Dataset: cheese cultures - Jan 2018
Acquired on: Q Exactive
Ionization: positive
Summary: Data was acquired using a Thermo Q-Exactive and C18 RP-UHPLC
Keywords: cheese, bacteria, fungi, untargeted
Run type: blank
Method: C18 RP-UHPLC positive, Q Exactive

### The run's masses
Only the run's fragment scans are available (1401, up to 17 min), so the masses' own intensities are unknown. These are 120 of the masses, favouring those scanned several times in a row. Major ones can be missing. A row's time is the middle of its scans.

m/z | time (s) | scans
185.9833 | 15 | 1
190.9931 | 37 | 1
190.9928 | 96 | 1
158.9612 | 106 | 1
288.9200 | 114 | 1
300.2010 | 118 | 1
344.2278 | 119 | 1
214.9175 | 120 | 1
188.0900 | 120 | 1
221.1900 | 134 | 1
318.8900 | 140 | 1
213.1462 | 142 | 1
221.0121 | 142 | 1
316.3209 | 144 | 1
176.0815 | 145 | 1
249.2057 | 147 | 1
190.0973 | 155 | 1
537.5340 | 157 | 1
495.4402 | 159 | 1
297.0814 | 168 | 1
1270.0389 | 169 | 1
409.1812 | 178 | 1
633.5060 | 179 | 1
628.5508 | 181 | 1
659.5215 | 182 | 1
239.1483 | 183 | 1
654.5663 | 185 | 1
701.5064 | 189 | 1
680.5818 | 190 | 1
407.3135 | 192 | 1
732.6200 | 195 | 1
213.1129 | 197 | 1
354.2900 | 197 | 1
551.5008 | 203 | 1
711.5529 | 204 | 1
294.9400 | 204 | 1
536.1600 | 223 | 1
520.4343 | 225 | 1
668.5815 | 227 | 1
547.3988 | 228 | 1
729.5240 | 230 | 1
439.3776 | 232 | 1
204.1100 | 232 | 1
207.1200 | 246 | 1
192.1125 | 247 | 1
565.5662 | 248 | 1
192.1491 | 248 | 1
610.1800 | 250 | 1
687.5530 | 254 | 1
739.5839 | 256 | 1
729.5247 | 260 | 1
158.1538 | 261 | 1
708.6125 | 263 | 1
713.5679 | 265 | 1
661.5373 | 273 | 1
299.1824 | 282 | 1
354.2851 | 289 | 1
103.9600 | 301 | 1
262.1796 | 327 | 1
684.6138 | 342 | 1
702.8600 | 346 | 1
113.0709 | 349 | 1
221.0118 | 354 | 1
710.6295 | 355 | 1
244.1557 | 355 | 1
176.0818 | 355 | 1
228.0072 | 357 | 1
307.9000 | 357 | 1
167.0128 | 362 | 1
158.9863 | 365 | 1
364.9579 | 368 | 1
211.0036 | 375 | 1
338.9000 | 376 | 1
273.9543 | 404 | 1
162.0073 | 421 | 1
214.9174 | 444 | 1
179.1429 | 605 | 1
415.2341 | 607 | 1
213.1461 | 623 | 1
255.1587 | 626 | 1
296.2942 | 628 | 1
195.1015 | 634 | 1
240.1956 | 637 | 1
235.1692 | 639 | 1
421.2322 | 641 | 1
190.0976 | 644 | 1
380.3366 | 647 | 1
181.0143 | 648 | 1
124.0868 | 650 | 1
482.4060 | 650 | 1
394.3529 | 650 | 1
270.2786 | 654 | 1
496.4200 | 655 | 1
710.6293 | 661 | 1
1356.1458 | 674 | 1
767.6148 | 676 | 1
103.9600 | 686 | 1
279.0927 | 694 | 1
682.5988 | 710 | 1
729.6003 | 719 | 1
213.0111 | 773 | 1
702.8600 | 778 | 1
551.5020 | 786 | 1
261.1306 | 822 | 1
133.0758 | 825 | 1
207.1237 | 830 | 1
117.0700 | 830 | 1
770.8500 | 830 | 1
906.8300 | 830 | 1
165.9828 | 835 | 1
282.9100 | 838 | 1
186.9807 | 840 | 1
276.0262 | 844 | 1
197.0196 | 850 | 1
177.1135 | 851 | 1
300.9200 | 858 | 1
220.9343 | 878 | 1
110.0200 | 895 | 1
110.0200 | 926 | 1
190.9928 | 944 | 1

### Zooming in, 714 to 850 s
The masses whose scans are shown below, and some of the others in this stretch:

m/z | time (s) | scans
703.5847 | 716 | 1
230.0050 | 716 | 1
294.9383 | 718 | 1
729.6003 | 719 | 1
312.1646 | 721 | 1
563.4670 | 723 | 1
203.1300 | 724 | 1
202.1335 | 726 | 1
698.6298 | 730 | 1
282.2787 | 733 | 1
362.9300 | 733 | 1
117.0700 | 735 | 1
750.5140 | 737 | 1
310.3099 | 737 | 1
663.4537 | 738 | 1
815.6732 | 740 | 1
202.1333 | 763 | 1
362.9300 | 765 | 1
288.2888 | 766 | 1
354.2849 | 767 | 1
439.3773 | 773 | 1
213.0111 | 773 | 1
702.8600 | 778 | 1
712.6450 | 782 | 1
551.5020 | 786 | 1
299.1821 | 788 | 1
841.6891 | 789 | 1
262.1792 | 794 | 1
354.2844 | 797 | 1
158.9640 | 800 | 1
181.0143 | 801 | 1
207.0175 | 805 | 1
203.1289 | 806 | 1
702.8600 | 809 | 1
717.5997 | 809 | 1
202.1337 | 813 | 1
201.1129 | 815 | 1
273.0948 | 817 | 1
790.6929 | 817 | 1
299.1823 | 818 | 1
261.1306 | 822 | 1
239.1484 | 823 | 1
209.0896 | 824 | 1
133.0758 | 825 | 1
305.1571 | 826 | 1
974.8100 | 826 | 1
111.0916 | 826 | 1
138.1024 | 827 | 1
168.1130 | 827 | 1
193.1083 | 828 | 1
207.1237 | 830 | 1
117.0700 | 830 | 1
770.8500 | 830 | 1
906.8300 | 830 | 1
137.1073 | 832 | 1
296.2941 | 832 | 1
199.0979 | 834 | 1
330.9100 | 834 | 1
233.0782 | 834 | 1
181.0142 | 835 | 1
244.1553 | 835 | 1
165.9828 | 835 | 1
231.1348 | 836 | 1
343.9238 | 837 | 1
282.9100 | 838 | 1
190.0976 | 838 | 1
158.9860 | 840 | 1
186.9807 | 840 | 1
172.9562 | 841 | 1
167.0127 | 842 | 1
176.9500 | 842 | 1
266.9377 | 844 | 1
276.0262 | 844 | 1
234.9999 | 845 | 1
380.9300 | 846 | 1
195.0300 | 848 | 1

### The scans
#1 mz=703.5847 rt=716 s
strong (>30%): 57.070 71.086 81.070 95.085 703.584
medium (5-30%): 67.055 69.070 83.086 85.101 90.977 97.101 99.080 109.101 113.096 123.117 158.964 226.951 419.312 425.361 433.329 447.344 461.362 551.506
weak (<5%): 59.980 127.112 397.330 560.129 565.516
Tentative composition C42H80NaO6+.
Fragment ions:
- 57.070 C4H9+
- 67.055 C5H7+
- 69.070 C5H9+
- 71.086 C5H11+
- 81.070 C6H9+
- 83.086 C6H11+
- 85.101 C6H13+
- 95.085 C7H11+
- 97.101 C7H13+
- 99.080 C6H11O+
- 109.101 C8H13+
- 113.096 C7H13O+
- 123.117 C9H15+
- 127.112 C8H15O+
- 419.312 C24H44NaO4+
- 433.329 C25H46NaO4+
- 447.344 C26H48NaO4+
- 461.362 C27H50NaO4+
- 551.506 C35H67O4+ (C7H13NaO2 lost)
- 703.584 precursor

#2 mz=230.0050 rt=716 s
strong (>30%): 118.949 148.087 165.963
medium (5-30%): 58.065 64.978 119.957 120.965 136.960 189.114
Reads as inorganic or metal-containing ion.

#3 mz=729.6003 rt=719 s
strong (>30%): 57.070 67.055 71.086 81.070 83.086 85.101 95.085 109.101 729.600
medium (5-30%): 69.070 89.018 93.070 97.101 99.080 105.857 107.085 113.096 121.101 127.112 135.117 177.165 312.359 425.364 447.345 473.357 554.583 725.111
Tentative composition C44H82NaO6+.
Fragment ions:
- 57.070 C4H9+
- 67.055 C5H7+
- 69.070 C5H9+
- 71.086 C5H11+
- 81.070 C6H9+
- 83.086 C6H11+
- 85.101 C6H13+
- 93.070 C7H9+
- 95.085 C7H11+
- 97.101 C7H13+
- 99.080 C6H11O+
- 107.085 C8H11+
- 109.101 C8H13+
- 113.096 C7H13O+
- 121.101 C9H13+
- 127.112 C8H15O+
- 135.117 C10H15+
- 425.364 C26H49O4+
- 473.357 C28H50NaO4+
- 729.600 precursor

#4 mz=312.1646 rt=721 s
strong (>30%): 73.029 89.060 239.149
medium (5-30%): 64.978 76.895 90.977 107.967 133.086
C12H26NO8+; most likely C12H22O8 as [M+NH4]+. No structure assigned. Likely class: Carboxylic acids and derivatives.
Candidates for C12H22O8 [M+NH4]+, with the chance of each:
- O=COCCOCCOCCOCCOCCOC=O (in silico): 0.18
- none of these: 0.82
Fragment ions:
- 73.029 C3H5O2+
- 89.060 C4H9O2+
- 133.086 C6H13O3+ (C6H13NO5 lost)
- 239.149 C10H23O6+ (C2H3NO2 lost)

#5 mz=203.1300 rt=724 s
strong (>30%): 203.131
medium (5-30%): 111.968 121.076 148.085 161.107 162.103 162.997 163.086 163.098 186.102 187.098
Mass differences fit NH3 to 186.102. Ranked ion formulas (unconfirmed): C11H15N4+, score 0.83. Top candidate: [M+H]+ of C11H14N4. Assuming C11H15N4+: peaks explained: 187.098 C10H11N4+, 186.102 C11H12N3+, 163.098 C8H11N4+, 162.103 C9H12N3+, 161.107 C10H13N2+, 121.076 C7H9N2+.

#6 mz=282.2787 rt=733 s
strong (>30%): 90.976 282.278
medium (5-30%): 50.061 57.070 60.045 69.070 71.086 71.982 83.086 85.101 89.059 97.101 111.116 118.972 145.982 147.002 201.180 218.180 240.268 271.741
The ion is C18H36NO+.
Candidates, with the chance of each:
- CCCCCCC=CCCCCCCCCNC(C)=O as [M+H]+ (in silico): 0.13
- N-[(2S,3R)-3-hydroxyhexadecan-2-yl]acetamide, CCCCCCCCCCCCCC(O)C(C)NC(C)=O as [M+H-H2O]+: 0.08
- none of these: 0.79
Fragment ions:
- 57.070 C4H9+
- 60.045 C2H6NO+
- 69.070 C5H9+
- 71.086 C5H11+
- 83.086 C6H11+ (C12H25NO lost)
- 85.101 C6H13+ (C12H23NO lost)
- 97.101 C7H13+ (C11H23NO lost)
- 111.116 C8H15+ (C10H21NO lost)
- 240.268 C16H34N+ (C2H2O lost)
- 282.278 precursor

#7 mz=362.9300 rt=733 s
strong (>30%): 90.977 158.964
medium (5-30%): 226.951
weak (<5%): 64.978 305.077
Reads as salt cluster ion.

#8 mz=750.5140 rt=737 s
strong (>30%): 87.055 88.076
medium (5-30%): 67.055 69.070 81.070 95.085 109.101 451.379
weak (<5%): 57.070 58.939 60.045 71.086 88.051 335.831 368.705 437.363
Fragments with one fitting formula: 109.101 C8H13+, 95.085 C7H11+, 88.076 C4H10NO+, 87.055 C3H7N2O+, 81.070 C6H9+, 69.070 C5H9+, 67.055 C5H7+.

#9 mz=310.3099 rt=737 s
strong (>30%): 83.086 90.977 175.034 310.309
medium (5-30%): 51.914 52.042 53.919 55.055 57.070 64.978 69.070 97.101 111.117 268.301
C20H40NO+; most likely C20H39NO as [M+H]+. No structure assigned.
Candidates for C20H39NO [M+H]+, with the chance of each:
- N-[(Z)-octadec-9-enyl]acetamide, CCCCCCCCC=CCCCCCCCCNC(C)=O: 0.34
- none of these: 0.66
Fragment ions:
- 55.055 C4H7+
- 57.070 C4H9+
- 69.070 C5H9+
- 83.086 C6H11+
- 97.101 C7H13+
- 111.117 C8H15+ (C12H25NO lost)
- 268.301 C18H38N+ (C2H2O lost)
- 310.309 precursor

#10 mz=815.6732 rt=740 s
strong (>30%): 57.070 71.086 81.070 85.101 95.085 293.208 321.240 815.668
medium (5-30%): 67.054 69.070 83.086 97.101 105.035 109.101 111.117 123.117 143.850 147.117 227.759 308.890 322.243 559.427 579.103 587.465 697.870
Tentative composition C49H92NaO7+.
Fragment ions:
- 57.070 C4H9+
- 67.054 C5H7+
- 69.070 C5H9+
- 71.086 C5H11+
- 81.070 C6H9+
- 83.086 C6H11+
- 85.101 C6H13+
- 95.085 C7H11+
- 97.101 C7H13+
- 105.035 C7H5O+
- 109.101 C8H13+
- 111.117 C8H15+
- 123.117 C9H15+
- 147.117 C11H15+
- 293.208 C16H30NaO3+
- 587.465 C35H64NaO5+
- 815.668 precursor

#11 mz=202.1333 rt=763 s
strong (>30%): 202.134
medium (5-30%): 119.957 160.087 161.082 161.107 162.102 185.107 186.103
Tentative composition C12H16N3+. This scan alone may not settle the call.
Fragment ions:
- 160.087 C9H10N3+ (C3H6 lost)
- 161.107 C10H13N2+ (C2H3N lost)
- 162.102 C9H12N3+ (C3H4 lost)
- 185.107 C12H13N2+ (NH3 lost)
- 186.103 C11H12N3+ (CH4 lost)
- 202.134 precursor

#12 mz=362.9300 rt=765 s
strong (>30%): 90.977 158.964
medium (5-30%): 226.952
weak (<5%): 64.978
Reads as salt cluster ion.

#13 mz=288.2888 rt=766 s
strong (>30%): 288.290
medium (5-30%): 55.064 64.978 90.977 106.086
Tentative composition C17H38NO2+.

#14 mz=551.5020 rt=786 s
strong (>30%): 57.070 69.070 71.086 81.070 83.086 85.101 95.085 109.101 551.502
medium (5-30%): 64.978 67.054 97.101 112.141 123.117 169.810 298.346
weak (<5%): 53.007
Tentative composition C35H67O4+.
Fragment ions:
- 57.070 C4H9+
- 67.054 C5H7+
- 69.070 C5H9+
- 71.086 C5H11+
- 81.070 C6H9+
- 83.086 C6H11+
- 85.101 C6H13+
- 95.085 C7H11+
- 97.101 C7H13+
- 109.101 C8H13+
- 123.117 C9H15+
- 551.502 precursor

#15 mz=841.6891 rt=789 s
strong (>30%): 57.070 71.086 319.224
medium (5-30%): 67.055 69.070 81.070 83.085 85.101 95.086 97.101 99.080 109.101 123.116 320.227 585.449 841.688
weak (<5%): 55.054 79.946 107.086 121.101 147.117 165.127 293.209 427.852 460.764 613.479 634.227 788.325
Tentative composition C51H94NaO7+.
Fragment ions:
- 57.070 C4H9+
- 67.055 C5H7+
- 69.070 C5H9+
- 71.086 C5H11+
- 81.070 C6H9+
- 83.085 C6H11+
- 85.101 C6H13+
- 95.086 C7H11+
- 97.101 C7H13+
- 99.080 C6H11O+
- 109.101 C8H13+
- 123.116 C9H15+
- 147.117 C11H15+
- 585.449 C35H62NaO5+
- 841.688 precursor

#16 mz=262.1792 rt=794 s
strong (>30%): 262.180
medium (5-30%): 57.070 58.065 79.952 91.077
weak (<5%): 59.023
Tentative composition C16H24NO2+.
Fragment ions:
- 57.070 C4H9+
- 58.065 C3H8N+
- 262.180 precursor

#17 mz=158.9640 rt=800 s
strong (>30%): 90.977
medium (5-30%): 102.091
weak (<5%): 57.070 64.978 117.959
Reads as salt cluster ion.

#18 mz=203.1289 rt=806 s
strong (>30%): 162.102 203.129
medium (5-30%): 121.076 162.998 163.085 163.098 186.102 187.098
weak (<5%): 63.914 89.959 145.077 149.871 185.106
The ion is C11H15N4+. This scan alone may not settle the call.
Fragment ions:
- 121.076 C7H9N2+ (C4H6N2 lost)
- 145.077 C9H9N2+ (C2H6N2 lost)
- 162.102 C9H12N3+ (C2H3N lost)
- 163.098 C8H11N4+ (C3H4 lost)
- 186.102 C11H12N3+ (NH3 lost)
- 187.098 C10H11N4+ (CH4 lost)
- 203.129 precursor

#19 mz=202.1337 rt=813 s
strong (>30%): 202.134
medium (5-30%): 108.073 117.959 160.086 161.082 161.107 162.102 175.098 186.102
Tentative composition C12H16N3+. This scan alone may not settle the call.
Fragment ions:
- 160.086 C9H10N3+ (C3H6 lost)
- 161.107 C10H13N2+ (C2H3N lost)
- 162.102 C9H12N3+ (C3H4 lost)
- 186.102 C11H12N3+ (CH4 lost)
- 202.134 precursor

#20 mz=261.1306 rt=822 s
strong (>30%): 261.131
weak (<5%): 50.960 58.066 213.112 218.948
The ion is C10H22NaO6+. This ion alone may not settle the call.

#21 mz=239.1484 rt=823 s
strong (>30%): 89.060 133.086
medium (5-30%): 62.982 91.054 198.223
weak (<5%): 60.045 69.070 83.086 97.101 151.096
[M+H]+ of C10H22O6; probably pentaethylene glycol, OCCOCCOCCOCCOCCO or a near isomer.
Candidates for C10H22O6 [M+H]+, with the chance of each:
- pentaethylene glycol, OCCOCCOCCOCCOCCO: 0.43
- none of these: 0.57
Fragment ions:
- 89.060 C4H9O2+ (C6H14O4 lost)
- 91.054 C7H7+
- 133.086 C6H13O3+ (C4H10O3 lost)
- 151.096 C6H15O4+ (C4H8O2 lost)

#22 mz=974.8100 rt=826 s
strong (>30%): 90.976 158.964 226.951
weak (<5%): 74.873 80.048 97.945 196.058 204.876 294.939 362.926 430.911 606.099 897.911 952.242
Reads as salt cluster ion.

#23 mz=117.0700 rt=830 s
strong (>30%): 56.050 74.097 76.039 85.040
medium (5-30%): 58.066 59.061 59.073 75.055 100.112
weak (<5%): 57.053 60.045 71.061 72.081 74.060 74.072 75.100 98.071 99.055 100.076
Unknown.

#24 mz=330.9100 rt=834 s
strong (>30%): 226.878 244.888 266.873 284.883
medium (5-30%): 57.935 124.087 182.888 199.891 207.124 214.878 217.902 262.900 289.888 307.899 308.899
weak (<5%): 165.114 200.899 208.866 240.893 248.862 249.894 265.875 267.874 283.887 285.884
Reads as inorganic or metal-containing ion.

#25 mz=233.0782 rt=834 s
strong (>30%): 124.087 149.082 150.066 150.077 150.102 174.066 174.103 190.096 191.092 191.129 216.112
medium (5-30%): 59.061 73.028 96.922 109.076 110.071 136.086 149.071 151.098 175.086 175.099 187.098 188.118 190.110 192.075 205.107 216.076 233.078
Fragments with one fitting formula: 109.076 C6H9N2+, 73.028 C3H5O2+, 59.061 C2H7N2+.

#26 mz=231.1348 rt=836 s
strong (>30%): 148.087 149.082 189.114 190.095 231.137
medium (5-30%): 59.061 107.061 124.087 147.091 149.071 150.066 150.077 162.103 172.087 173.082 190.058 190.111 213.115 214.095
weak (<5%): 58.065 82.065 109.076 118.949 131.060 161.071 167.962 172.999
Tentative composition C11H15N6+.
Candidates for C11H14N6 [M+H]+, with the chance of each:
- Cc1cc(Nc2nc(C)cc(C)n2)nc(N)n1 (in silico): 0.12
- Cc1cc(Nc2cc(C3CC3)[nH]n2)nc(N)n1: 0.04
- none of these: 0.84
Fragment ions:
- 58.065 C3H8N+ (C8H7N5 lost)
- 59.061 C2H7N2+ (C9H8N4 lost)
- 82.065 C5H8N+ (C6H7N5 lost)
- 107.061 C6H7N2+ (C5H8N4 lost)
- 109.076 C6H9N2+ (C5H6N4 lost)
- 124.087 C6H10N3+ (C5H5N3 lost)
- 131.060 C8H7N2+ (C3H8N4 lost)
- 147.091 C9H11N2+ (C2H4N4 lost)
- 148.087 C8H10N3+ (C3H5N3 lost)
- 149.082 C7H9N4+ (C4H6N2 lost)
- 150.077 C6H8N5+ (C5H7N lost)
- 162.103 C9H12N3+ (C2H3N3 lost)
- 172.087 C10H10N3+ (CH5N3 lost)
- 173.082 C9H9N4+ (C2H6N2 lost)
- 189.114 C10H13N4+ (CH2N2 lost)
- 231.137 precursor

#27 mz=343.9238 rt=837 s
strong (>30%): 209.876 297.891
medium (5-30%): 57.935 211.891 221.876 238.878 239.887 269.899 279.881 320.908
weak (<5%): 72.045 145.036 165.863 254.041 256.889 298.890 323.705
Reads as inorganic or metal-containing ion.

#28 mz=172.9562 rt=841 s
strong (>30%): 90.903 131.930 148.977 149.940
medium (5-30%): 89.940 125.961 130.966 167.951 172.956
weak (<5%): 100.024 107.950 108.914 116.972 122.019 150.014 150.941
Reads as inorganic or metal-containing ion.

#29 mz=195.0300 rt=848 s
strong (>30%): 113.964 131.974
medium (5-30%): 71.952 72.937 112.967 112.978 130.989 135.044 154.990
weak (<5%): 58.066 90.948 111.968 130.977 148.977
Reads as inorganic or metal-containing ion.

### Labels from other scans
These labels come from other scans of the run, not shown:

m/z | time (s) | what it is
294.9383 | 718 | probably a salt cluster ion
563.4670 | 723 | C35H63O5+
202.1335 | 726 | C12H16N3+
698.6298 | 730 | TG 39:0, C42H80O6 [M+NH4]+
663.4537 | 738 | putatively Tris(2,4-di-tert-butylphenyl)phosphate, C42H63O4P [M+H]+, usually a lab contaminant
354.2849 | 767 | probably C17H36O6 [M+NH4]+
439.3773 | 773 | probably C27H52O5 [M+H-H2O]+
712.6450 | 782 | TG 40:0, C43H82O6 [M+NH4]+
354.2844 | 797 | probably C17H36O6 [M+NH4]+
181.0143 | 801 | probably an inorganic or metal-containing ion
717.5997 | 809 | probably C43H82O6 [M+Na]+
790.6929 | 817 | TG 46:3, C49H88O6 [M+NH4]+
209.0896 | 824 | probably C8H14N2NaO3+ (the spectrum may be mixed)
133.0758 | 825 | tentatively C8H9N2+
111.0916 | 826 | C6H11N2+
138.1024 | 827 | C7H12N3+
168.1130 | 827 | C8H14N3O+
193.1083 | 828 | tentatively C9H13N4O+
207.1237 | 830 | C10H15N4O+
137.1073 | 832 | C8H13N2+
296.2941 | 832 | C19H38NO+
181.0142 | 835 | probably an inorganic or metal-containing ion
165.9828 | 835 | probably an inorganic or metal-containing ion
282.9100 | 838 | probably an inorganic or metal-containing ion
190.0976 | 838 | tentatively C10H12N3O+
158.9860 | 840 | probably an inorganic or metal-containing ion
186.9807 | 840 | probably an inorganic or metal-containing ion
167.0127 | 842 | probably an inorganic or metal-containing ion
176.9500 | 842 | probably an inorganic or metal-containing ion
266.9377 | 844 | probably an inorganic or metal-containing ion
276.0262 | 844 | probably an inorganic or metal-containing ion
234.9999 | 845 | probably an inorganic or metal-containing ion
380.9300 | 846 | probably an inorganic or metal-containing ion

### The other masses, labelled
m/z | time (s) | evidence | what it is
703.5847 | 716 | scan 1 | tentatively C42H80NaO6+
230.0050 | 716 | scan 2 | probably an inorganic or metal-containing ion
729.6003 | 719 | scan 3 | tentatively C44H82NaO6+
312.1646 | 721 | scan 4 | probably C12H22O8 [M+NH4]+
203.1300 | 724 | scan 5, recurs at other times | unknown (perhaps background, or a peak's tail)
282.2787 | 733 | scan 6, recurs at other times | C18H36NO+ (perhaps background, or a peak's tail)
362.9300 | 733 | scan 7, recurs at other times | probably a salt cluster ion (perhaps background, or a peak's tail)
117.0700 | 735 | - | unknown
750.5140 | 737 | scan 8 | unknown
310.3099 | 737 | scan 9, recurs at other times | probably C20H39NO [M+H]+ (perhaps background, or a peak's tail)
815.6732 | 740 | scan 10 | tentatively C49H92NaO7+
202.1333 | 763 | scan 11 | tentatively C12H16N3+
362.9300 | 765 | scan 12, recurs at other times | probably a salt cluster ion (perhaps background, or a peak's tail)
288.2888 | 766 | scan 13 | tentatively C17H38NO2+
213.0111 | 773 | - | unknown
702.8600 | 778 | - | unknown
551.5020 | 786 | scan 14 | tentatively C35H67O4+
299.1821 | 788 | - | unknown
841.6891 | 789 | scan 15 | tentatively C51H94NaO7+
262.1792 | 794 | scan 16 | tentatively C16H24NO2+
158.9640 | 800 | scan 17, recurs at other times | probably a salt cluster ion (perhaps background, or a peak's tail)
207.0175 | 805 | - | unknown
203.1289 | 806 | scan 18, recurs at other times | probably C11H15N4+ (perhaps background, or a peak's tail)
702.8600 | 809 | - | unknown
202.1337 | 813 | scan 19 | tentatively C12H16N3+
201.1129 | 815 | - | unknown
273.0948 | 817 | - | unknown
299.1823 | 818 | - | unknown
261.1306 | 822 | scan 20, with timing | probably [M+Na]+ of the molecule that gives 239.1484 (likely pentaethylene glycol or an isomer), usually a lab contaminant
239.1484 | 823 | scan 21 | likely pentaethylene glycol or an isomer, C10H22O6 [M+H]+, usually a lab contaminant
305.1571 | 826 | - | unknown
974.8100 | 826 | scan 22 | probably a salt cluster ion
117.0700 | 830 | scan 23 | unknown
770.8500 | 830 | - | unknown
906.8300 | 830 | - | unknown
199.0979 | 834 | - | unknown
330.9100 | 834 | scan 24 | probably an inorganic or metal-containing ion
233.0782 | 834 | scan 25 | unknown
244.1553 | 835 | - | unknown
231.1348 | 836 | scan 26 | tentatively C11H15N6+
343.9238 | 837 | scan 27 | probably an inorganic or metal-containing ion
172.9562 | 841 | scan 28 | probably an inorganic or metal-containing ion
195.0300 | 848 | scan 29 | probably an inorganic or metal-containing ion

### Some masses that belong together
- At 823 s, 2 masses probably come from one molecule, likely pentaethylene glycol or an isomer (C10H22O6), usually a lab contaminant: 239.1484 [M+H]+ and 261.1306 [M+Na]+.